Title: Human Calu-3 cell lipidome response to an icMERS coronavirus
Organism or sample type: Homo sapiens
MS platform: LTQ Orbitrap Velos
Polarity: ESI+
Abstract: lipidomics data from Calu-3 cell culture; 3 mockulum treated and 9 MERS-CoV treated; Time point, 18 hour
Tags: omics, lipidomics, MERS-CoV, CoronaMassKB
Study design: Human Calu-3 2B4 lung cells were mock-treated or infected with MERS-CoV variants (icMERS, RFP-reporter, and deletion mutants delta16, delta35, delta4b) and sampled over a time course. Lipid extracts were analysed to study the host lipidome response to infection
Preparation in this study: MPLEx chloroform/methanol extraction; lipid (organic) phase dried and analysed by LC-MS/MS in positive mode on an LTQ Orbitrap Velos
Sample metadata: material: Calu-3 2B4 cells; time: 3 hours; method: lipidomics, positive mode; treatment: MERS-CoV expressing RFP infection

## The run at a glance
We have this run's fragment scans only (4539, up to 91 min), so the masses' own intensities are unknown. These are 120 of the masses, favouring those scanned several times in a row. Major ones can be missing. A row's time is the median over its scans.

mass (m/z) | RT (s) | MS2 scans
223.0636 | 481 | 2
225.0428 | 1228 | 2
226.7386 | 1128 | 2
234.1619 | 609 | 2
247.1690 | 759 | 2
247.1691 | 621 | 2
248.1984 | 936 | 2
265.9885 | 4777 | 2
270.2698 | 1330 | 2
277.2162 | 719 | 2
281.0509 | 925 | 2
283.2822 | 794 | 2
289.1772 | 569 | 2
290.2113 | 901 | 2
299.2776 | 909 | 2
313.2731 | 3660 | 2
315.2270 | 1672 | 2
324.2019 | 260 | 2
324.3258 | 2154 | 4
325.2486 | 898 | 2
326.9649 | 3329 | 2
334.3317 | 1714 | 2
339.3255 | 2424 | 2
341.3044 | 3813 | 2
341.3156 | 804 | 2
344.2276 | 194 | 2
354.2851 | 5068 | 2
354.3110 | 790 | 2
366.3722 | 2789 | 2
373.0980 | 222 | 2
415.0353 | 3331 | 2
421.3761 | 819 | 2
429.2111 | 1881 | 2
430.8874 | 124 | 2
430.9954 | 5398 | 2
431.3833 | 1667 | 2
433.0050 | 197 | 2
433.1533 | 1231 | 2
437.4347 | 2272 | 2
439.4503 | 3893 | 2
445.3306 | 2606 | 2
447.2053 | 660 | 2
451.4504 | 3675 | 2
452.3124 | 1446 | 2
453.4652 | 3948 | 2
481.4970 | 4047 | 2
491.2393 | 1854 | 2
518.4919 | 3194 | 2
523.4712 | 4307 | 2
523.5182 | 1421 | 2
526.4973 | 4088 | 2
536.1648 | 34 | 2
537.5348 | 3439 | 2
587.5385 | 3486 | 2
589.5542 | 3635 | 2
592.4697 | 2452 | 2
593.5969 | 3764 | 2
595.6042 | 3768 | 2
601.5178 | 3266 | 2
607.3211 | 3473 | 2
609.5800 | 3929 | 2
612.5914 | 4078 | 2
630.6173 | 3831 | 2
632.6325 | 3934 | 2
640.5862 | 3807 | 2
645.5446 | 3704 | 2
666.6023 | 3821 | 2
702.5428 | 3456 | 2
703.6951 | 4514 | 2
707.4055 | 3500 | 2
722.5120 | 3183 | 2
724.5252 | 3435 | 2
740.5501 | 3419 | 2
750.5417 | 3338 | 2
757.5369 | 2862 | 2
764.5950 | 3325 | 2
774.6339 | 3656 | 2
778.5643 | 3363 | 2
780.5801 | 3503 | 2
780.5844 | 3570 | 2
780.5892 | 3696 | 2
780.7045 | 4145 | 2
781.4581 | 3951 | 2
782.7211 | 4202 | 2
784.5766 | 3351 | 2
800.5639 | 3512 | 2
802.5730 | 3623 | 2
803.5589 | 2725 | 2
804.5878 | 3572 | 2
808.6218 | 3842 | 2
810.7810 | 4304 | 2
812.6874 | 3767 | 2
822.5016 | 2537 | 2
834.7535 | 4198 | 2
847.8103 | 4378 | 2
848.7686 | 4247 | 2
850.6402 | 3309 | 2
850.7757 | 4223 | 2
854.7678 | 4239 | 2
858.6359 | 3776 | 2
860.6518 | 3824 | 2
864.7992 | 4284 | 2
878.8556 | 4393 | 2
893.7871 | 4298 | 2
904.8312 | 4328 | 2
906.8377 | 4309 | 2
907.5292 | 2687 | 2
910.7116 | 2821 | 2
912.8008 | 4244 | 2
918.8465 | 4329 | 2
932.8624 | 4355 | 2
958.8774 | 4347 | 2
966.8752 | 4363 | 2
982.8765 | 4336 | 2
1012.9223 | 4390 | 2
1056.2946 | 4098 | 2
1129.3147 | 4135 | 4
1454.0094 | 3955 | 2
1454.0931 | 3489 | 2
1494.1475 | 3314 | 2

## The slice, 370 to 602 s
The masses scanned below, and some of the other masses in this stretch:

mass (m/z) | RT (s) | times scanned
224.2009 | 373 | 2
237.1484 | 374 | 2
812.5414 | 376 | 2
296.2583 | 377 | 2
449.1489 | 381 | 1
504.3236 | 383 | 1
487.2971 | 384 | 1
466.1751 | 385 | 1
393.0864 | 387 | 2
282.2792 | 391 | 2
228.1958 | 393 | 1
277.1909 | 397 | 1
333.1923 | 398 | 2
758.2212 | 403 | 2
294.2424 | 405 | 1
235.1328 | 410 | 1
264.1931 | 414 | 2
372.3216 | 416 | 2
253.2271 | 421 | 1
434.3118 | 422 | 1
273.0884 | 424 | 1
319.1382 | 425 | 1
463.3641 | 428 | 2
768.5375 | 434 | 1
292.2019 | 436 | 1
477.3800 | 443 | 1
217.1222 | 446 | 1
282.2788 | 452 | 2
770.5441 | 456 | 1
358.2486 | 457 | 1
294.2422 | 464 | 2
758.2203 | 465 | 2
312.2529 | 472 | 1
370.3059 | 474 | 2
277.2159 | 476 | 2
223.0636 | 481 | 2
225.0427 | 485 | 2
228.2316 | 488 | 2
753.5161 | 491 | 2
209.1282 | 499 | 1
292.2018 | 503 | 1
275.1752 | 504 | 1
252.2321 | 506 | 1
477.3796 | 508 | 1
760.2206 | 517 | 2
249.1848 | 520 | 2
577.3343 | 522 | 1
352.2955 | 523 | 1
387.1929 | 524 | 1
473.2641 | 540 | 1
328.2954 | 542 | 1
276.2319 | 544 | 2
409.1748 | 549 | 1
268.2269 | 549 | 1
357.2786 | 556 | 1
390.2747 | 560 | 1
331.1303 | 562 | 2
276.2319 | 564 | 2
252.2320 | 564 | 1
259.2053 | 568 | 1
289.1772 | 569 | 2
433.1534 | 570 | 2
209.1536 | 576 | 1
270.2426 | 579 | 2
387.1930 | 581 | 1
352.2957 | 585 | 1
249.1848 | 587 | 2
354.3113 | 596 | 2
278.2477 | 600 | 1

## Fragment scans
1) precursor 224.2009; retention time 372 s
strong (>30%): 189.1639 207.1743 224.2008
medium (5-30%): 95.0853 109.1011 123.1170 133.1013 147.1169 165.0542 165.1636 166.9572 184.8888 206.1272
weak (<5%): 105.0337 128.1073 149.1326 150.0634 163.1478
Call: Ion formula C14H26NO+; adduct and structure open. (p = 0.99).
Peaks:
  224.2008 C14H26NO+ (precursor)
  207.1743 C14H23O+ (NH3 lost)
  189.1639 C14H21+ (H2O + NH3 lost)
  165.1636 C12H21+ (C2H5NO lost)
  163.1478 C12H19+ (C2H7NO lost)
  149.1326 C11H17+ (C3H9NO lost)
  147.1169 C11H15+
  128.1073 C7H14NO+ (C7H12 lost)
  123.1170 C9H15+ (C5H11NO lost)
  109.1011 C8H13+ (C6H13NO lost)
  95.0853 C7H11+ (C7H15NO lost)

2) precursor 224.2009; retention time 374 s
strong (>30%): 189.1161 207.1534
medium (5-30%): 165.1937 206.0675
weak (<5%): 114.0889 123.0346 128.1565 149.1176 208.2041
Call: Ion formula C14H26NO+; adduct and structure open. A better scan would help confirm this. Much of the strong signal is not assigned to this ion.

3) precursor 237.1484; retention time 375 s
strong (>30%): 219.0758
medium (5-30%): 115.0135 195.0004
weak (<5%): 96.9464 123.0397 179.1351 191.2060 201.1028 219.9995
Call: Ion formula C14H21O3+; adduct and structure open. A better scan would help confirm this. Much of the strong signal is not assigned to this ion.

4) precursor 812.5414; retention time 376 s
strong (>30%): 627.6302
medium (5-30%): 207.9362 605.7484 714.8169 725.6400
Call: Best ion formula, uncertain: C44H79NO10P+. A better scan would help confirm this. Much of the strong signal is not assigned to this ion.

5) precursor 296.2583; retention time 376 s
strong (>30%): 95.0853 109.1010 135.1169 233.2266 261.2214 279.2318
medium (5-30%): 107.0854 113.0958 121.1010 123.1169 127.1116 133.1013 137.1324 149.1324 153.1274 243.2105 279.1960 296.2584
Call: Ion formula C18H34NO2+; adduct and structure open. (p = 0.98).
Peaks:
  296.2584 C18H34NO2+ (precursor)
  279.2318 C18H31O2+ (NH3 lost)
  261.2214 C18H29O+ (H2O + NH3 lost)
  243.2105 C18H27+ (2 H2O + NH3 lost)
  233.2266 C17H29+ (CH5NO2 lost)
  153.1274 C10H17O+ (C8H17NO lost)
  149.1324 C11H17+ (C7H17NO2 lost)
  137.1324 C10H17+ (C8H17NO2 lost)
  135.1169 C10H15+ (C8H19NO2 lost)
  133.1013 C10H13+
  127.1116 C8H15O+ (C10H19NO lost)
  123.1169 C9H15+ (C9H19NO2 lost)
  121.1010 C9H13+ (C9H21NO2 lost)
  113.0958 C7H13O+ (C11H21NO lost)
  109.1010 C8H13+ (C10H21NO2 lost)
  107.0854 C8H11+ (C10H23NO2 lost)
  95.0853 C7H11+

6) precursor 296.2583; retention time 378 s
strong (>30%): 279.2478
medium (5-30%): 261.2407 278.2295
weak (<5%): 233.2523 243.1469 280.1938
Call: Ion formula C18H34NO2+; adduct and structure open. A better scan would help confirm this. Much of the strong signal is not assigned to this ion.

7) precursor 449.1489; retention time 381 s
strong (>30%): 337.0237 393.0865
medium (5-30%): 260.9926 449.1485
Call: Best ion formula, uncertain: C19H31O8P2+. A better scan would help confirm this. (p = 0.71).
Candidates for C19H30O8P2 [M+H]+, with the chance of each:
  CC(C)(C)c1ccc(OP2(=O)OCC3(COP(=O)(O)OC3)CO2)c(C(C)(C)C)c1 (32%)
  other (68%)
Peaks:
  449.1485 C19H31O8P2+ (precursor)
  393.0865 C15H23O8P2+ (C4H8 lost)
  337.0237 C11H15O8P2+ (C8H16 lost)
  260.9926 C5H11O8P2+ (C14H20 lost)

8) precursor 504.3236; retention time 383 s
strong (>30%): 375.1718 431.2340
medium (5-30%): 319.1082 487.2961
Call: Best ion formula, uncertain: C29H47NO4P+. (p = 0.59).
Candidates for C29H43O4P [M+NH4]+, with the chance of each:
  CC(C)(C)c1cc2c(c(C(C)(C)C)c1)OP(=O)(O)Oc1c(cc(C(C)(C)C)cc1C(C)(C)C)C2 (47%)
  other (53%)
Peaks:
  487.2961 C29H44O4P+ (NH3 lost)
  431.2340 C25H36O4P+ (C4H11N lost)
  375.1718 C21H28O4P+ (C8H19N lost)
  319.1082 C17H20O4P+ (C12H27N lost)

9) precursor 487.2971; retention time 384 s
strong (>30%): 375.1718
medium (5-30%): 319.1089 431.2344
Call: [M+H]+ of C29H43O4P; best candidate, uncertain: CC(C)(C)c1cc2c(c(C(C)(C)C)c1)OP(=O)(O)Oc1c(cc(C(C)(C)C)cc1C(C)(C)C)C2. (p = 0.53).
Candidates for C29H43O4P [M+H]+, with the chance of each:
  CC(C)(C)c1cc2c(c(C(C)(C)C)c1)OP(=O)(O)Oc1c(cc(C(C)(C)C)cc1C(C)(C)C)C2 (53%)
  CC(C)(C)c1ccc2c(C(C)(C)C)c1Cc1c(C(C)(C)C)ccc(c1C(C)(C)C)OP(=O)(O)O2 (4%)
  COP1(=O)Oc2c(cc(C(C)(C)C)cc2C(C)(C)C)-c2cc(C(C)(C)C)cc(C(C)(C)C)c2O1 (4%)
  CC(C)(C)c1cc2c(c(C(C)(C)C)c1)Cc1c(cc(C(C)(C)C)cc1C(C)(C)C)OP(=O)(O)O2 (4%)
  other (35%)
Peaks:
  431.2344 C25H36O4P+ (C4H8 lost)
  375.1718 C21H28O4P+ (C8H16 lost)
  319.1089 C17H20O4P+ (C12H24 lost)

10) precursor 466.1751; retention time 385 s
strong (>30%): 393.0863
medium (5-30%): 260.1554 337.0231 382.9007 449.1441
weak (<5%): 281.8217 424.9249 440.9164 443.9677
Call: Candidate ion formulas, none certain: C28H24N3O4+, score 0.40. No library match.

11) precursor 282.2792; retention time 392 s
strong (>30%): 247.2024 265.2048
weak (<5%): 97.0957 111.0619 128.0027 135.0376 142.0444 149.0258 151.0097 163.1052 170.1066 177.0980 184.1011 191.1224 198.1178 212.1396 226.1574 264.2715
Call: Ion formula C18H36NO+; adduct and structure open. A better scan would help confirm this. Much of the strong signal is not assigned to this ion.

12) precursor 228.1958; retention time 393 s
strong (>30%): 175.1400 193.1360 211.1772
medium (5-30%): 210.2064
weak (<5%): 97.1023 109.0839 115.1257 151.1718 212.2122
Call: Best ion formula, uncertain: C13H26NO2+. A better scan would help confirm this. Much of the strong signal is not assigned to this ion.

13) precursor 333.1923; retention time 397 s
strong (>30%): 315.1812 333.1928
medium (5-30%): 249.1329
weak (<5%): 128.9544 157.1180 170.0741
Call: Likely formula C17H24N4O3 ([M+H]+, ion C17H25N4O3+). A better scan would help confirm this. (p = 0.90).
Candidates for C17H24N4O3 [M+H]+, with the chance of each:
  CN(C)c1cc2c(cc1NC(=O)C(C)(C)C)n(C)c(=O)c(=O)n2C (12%)
  CC(C)c1cnc2c(c1NC(=O)C(C)(C)C)c(=O)n(C)c(=O)n2C (6%)
  CCCc1cnc2c(c1NC(=O)C(C)(C)C)c(=O)n(C)c(=O)n2C (5%)
  other (77%)
Peaks:
  333.1928 C17H25N4O3+ (precursor)
  315.1812 C17H23N4O2+ (H2O lost)

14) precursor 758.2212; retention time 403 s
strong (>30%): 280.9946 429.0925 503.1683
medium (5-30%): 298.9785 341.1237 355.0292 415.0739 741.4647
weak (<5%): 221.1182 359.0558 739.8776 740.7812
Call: Reads as siloxane background ion. A better scan would help confirm this. (p = 0.93)

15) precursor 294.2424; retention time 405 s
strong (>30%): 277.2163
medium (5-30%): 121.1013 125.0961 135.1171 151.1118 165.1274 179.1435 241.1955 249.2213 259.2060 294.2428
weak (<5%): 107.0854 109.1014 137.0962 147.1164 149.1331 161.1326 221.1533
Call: Ion formula C18H32NO2+; adduct and structure open. (p = 1.00).
Peaks:
  294.2428 C18H32NO2+ (precursor)
  277.2163 C18H29O2+ (NH3 lost)
  259.2060 C18H27O+ (H2O + NH3 lost)
  249.2213 C17H29O+ (CH3NO lost)
  241.1955 C18H25+ (2 H2O + NH3 lost)
  179.1435 C12H19O+ (C6H13NO lost)
  165.1274 C11H17O+ (C7H15NO lost)
  161.1326 C12H17+ (C6H15NO2 lost)
  151.1118 C10H15O+ (C8H17NO lost)
  149.1331 C11H17+ (C7H15NO2 lost)
  147.1164 C11H15+ (C7H17NO2 lost)
  137.0962 C9H13O+ (C9H19NO lost)
  135.1171 C10H15+ (C8H17NO2 lost)
  125.0961 C8H13O+ (C10H19NO lost)
  121.1013 C9H13+ (C9H19NO2 lost)
  107.0854 C8H11+ (C10H21NO2 lost)

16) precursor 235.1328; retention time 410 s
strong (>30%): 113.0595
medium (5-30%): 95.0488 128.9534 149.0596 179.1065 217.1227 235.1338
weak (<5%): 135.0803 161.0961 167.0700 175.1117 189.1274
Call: Ion formula C14H19O3+; adduct and structure open. (p = 0.99).
Peaks:
  235.1338 C14H19O3+ (precursor)
  217.1227 C14H17O2+ (H2O lost)
  189.1274 C13H17O+ (CH2O2 lost)
  179.1065 C11H15O2+ (C3H4O lost)
  175.1117 C12H15O+ (C2H4O2 lost)
  149.0596 C9H9O2+ (C5H10O lost)
  135.0803 C9H11O+ (C5H8O2 lost)
  113.0595 C6H9O2+ (C8H10O lost)
  95.0488 C6H7O+ (C8H12O2 lost)

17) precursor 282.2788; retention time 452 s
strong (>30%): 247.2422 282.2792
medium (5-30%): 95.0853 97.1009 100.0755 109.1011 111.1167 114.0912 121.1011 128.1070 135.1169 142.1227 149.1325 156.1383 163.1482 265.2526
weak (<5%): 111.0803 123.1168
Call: Tentatively the lipid FA 18:1 amide (C18H35NO, [M+H]+). (p = 0.61).
Peaks:
  282.2792 C18H36NO+ (precursor)
  265.2526 C18H33O+ (NH3 lost)
  247.2422 C18H31+ (H2O + NH3 lost)
  156.1383 C9H18NO+ (C9H18 lost)
  149.1325 C11H17+
  142.1227 C8H16NO+ (C10H20 lost)
  135.1169 C10H15+
  128.1070 C7H14NO+ (C11H22 lost)
  123.1168 C9H15+ (C9H21NO lost)
  121.1011 C9H13+
  114.0912 C6H12NO+ (C12H24 lost)
  111.1167 C8H15+ (C10H21NO lost)
  111.0803 C7H11O+ (C11H25N lost)
  109.1011 C8H13+ (C10H23NO lost)
  100.0755 C5H10NO+ (C13H26 lost)
  97.1009 C7H13+ (C11H23NO lost)
  95.0853 C7H11+ (C11H25NO lost)

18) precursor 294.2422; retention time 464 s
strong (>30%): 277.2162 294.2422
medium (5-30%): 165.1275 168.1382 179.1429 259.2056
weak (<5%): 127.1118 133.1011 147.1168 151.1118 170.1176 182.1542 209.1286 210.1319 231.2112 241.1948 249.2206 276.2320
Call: Ion formula C18H32NO2+; adduct and structure open. (p = 1.00).
Peaks:
  294.2422 C18H32NO2+ (precursor)
  277.2162 C18H29O2+ (NH3 lost)
  259.2056 C18H27O+ (H2O + NH3 lost)
  179.1429 C12H19O+ (C6H13NO lost)
  168.1382 C10H18NO+ (C8H14O lost)
  165.1275 C11H17O+ (C7H15NO lost)
  151.1118 C10H15O+ (C8H17NO lost)

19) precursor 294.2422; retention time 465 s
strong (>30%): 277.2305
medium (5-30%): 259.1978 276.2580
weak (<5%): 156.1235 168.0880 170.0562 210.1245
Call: Best ion formula, uncertain: C18H32NO2+. This ion alone may not settle the call. Much of the strong signal is not assigned to this ion.

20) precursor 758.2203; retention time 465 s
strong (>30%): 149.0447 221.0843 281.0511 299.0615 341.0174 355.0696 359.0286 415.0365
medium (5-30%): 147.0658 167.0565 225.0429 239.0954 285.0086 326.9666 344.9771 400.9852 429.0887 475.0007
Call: Low-mass fragments fit 167.0565 C6H7N4O2+, 149.0447 C5H9O5+. No formula scored well. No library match.

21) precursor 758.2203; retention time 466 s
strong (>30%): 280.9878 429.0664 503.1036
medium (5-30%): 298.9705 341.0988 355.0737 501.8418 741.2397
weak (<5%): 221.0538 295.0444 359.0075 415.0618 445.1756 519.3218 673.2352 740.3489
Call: Reads as siloxane background ion. A better scan would help confirm this. (p = 0.93)

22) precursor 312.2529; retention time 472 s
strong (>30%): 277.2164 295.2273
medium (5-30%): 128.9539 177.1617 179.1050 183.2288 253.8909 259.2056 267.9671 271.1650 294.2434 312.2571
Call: Ion formula C18H34NO3+; adduct and structure open. (p = 1.00).
Peaks:
  295.2273 C18H31O3+ (NH3 lost)
  294.2434 C18H32NO2+ (H2O lost)
  277.2164 C18H29O2+ (H2O + NH3 lost)
  259.2056 C18H27O+ (2 H2O + NH3 lost)

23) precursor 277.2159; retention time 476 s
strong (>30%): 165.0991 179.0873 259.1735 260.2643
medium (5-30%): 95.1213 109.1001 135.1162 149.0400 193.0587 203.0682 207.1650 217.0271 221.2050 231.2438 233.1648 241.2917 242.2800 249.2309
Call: Best ion formula, uncertain: C18H29O2+. Much of the strong signal is not assigned to this ion.

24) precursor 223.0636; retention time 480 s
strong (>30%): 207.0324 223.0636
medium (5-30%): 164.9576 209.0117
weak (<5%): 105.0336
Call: Reads as siloxane background ion. (p = 0.95)

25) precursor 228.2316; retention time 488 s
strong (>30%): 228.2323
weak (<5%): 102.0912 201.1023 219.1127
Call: Best ion formula, uncertain: C14H30NO+. A better scan would help confirm this.

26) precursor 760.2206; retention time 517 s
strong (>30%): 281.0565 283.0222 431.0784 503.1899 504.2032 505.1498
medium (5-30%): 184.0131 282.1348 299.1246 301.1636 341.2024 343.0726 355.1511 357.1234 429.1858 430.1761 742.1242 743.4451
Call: Reads as siloxane background ion. A better scan would help confirm this. (p = 0.93)

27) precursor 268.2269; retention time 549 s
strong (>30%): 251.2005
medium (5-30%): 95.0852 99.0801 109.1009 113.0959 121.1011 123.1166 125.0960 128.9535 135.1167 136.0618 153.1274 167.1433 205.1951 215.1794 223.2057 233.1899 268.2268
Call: Ion formula C16H30NO2+; adduct and structure open. (p = 0.99).
Peaks:
  268.2268 C16H30NO2+ (precursor)
  251.2005 C16H27O2+ (NH3 lost)
  233.1899 C16H25O+ (H2O + NH3 lost)
  223.2057 C15H27O+ (CH3NO lost)
  215.1794 C16H23+ (2 H2O + NH3 lost)
  205.1951 C15H25+ (CH5NO2 lost)
  167.1433 C11H19O+ (C5H11NO lost)
  153.1274 C10H17O+ (C6H13NO lost)
  135.1167 C10H15+ (C6H15NO2 lost)
  125.0960 C8H13O+ (C8H17NO lost)
  123.1166 C9H15+ (C7H15NO2 lost)
  121.1011 C9H13+ (C7H17NO2 lost)
  113.0959 C7H13O+ (C9H17NO lost)
  109.1009 C8H13+ (C8H17NO2 lost)
  99.0801 C6H11O+ (C10H19NO lost)
  95.0852 C7H11+ (C9H19NO2 lost)

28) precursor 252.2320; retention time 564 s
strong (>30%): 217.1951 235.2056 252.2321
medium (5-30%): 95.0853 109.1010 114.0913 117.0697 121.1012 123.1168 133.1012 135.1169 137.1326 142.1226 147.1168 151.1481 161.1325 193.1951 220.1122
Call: Ion formula C16H30NO+; adduct and structure open. (p = 0.98).
Peaks:
  252.2321 C16H30NO+ (precursor)
  235.2056 C16H27O+ (NH3 lost)
  217.1951 C16H25+ (H2O + NH3 lost)
  193.1951 C14H25+ (C2H5NO lost)
  151.1481 C11H19+ (C5H11NO lost)
  142.1226 C8H16NO+ (C8H14 lost)
  137.1326 C10H17+ (C6H13NO lost)
  135.1169 C10H15+ (C6H15NO lost)
  133.1012 C10H13+
  123.1168 C9H15+ (C7H15NO lost)
  121.1012 C9H13+ (C7H17NO lost)
  117.0697 C9H9+
  114.0913 C6H12NO+ (C10H18 lost)
  109.1010 C8H13+ (C8H17NO lost)
  95.0853 C7H11+ (C9H19NO lost)

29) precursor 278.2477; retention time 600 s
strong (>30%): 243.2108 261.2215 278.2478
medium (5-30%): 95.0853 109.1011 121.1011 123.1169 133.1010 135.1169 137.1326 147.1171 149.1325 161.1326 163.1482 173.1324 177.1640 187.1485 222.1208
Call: Ion formula C18H32NO+; adduct and structure open. (p = 0.98).
Peaks:
  278.2478 C18H32NO+ (precursor)
  261.2215 C18H29O+ (NH3 lost)
  243.2108 C18H27+ (H2O + NH3 lost)
  177.1640 C13H21+ (C5H11NO lost)
  163.1482 C12H19+ (C6H13NO lost)
  161.1326 C12H17+ (C6H15NO lost)
  149.1325 C11H17+ (C7H15NO lost)
  147.1171 C11H15+ (C7H17NO lost)
  137.1326 C10H17+ (C8H15NO lost)
  135.1169 C10H15+ (C8H17NO lost)
  133.1010 C10H13+ (C8H19NO lost)
  123.1169 C9H15+ (C9H17NO lost)
  121.1011 C9H13+ (C9H19NO lost)
  109.1011 C8H13+ (C10H19NO lost)
  95.0853 C7H11+ (C11H21NO lost)

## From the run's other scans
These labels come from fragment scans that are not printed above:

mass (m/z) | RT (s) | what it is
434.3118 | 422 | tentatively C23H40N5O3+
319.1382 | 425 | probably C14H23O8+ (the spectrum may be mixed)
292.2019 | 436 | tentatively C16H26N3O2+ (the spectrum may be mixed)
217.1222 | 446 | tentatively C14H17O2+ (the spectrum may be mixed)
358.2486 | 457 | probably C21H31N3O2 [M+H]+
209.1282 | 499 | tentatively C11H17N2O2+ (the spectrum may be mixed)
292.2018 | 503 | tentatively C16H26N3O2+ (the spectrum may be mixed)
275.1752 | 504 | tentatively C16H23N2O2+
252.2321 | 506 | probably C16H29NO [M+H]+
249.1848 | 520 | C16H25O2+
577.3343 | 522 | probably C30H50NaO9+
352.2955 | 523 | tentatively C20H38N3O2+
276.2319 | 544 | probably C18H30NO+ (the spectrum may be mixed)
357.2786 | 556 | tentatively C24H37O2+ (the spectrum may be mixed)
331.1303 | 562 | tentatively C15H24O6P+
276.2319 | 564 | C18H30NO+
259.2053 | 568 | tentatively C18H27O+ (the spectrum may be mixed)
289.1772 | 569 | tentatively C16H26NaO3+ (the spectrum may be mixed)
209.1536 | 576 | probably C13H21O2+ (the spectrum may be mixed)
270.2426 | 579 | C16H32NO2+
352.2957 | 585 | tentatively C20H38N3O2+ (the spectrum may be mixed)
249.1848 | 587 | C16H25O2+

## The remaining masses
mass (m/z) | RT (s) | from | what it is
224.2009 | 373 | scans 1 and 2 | C14H26NO+
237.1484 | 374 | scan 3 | probably C14H21O3+ (the spectrum may be mixed)
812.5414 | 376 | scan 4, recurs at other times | tentatively C44H79NO10P+ (the spectrum may be mixed) (perhaps background, or a peak's tail)
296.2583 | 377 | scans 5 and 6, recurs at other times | C18H34NO2+ (perhaps background, or a peak's tail)
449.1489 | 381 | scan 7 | tentatively C19H31O8P2+
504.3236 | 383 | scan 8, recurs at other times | tentatively C29H47NO4P+ (perhaps background, or a peak's tail)
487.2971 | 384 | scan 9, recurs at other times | tentatively CC(C)(C)c1cc2c(c(C(C)(C)C)c1)OP(=O)(O)Oc1c(cc(C(C)(C)C)cc1C(C)(C)C)C2, C29H43O4P [M+H]+, usually a lab contaminant (perhaps background, or a peak's tail)
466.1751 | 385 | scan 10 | unknown
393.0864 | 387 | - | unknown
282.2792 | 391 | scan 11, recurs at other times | probably C18H36NO+ (the spectrum may be mixed) (perhaps background, or a peak's tail)
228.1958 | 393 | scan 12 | tentatively C13H26NO2+ (the spectrum may be mixed)
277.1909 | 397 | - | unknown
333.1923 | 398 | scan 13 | probably C17H24N4O3 [M+H]+
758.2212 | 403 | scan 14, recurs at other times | probably a siloxane background ion (perhaps background, or a peak's tail)
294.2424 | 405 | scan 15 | C18H32NO2+
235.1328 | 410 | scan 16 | C14H19O3+
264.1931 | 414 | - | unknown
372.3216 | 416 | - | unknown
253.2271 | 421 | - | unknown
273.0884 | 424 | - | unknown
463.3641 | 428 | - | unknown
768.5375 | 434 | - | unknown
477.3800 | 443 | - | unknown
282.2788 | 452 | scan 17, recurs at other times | tentatively FA 18:1 amide, C18H35NO [M+H]+, usually a lab contaminant (perhaps background, or a peak's tail)
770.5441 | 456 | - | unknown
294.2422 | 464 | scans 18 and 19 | C18H32NO2+
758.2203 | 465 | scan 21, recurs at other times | probably a siloxane background ion (perhaps background, or a peak's tail)
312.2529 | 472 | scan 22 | C18H34NO3+
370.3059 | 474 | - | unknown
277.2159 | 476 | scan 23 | tentatively C18H29O2+ (the spectrum may be mixed)
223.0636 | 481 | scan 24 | probably a siloxane background ion
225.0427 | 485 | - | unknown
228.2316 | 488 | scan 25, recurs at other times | tentatively C14H30NO+ (perhaps background, or a peak's tail)
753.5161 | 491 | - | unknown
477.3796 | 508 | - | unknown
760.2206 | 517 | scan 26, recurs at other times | probably a siloxane background ion (perhaps background, or a peak's tail)
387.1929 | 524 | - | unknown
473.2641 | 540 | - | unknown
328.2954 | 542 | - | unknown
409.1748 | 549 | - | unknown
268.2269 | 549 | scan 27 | C16H30NO2+
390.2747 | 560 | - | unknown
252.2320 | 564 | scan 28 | C16H30NO+
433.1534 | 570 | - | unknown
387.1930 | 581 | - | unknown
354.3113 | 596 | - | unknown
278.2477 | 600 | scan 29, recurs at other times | C18H32NO+ (perhaps background, or a peak's tail)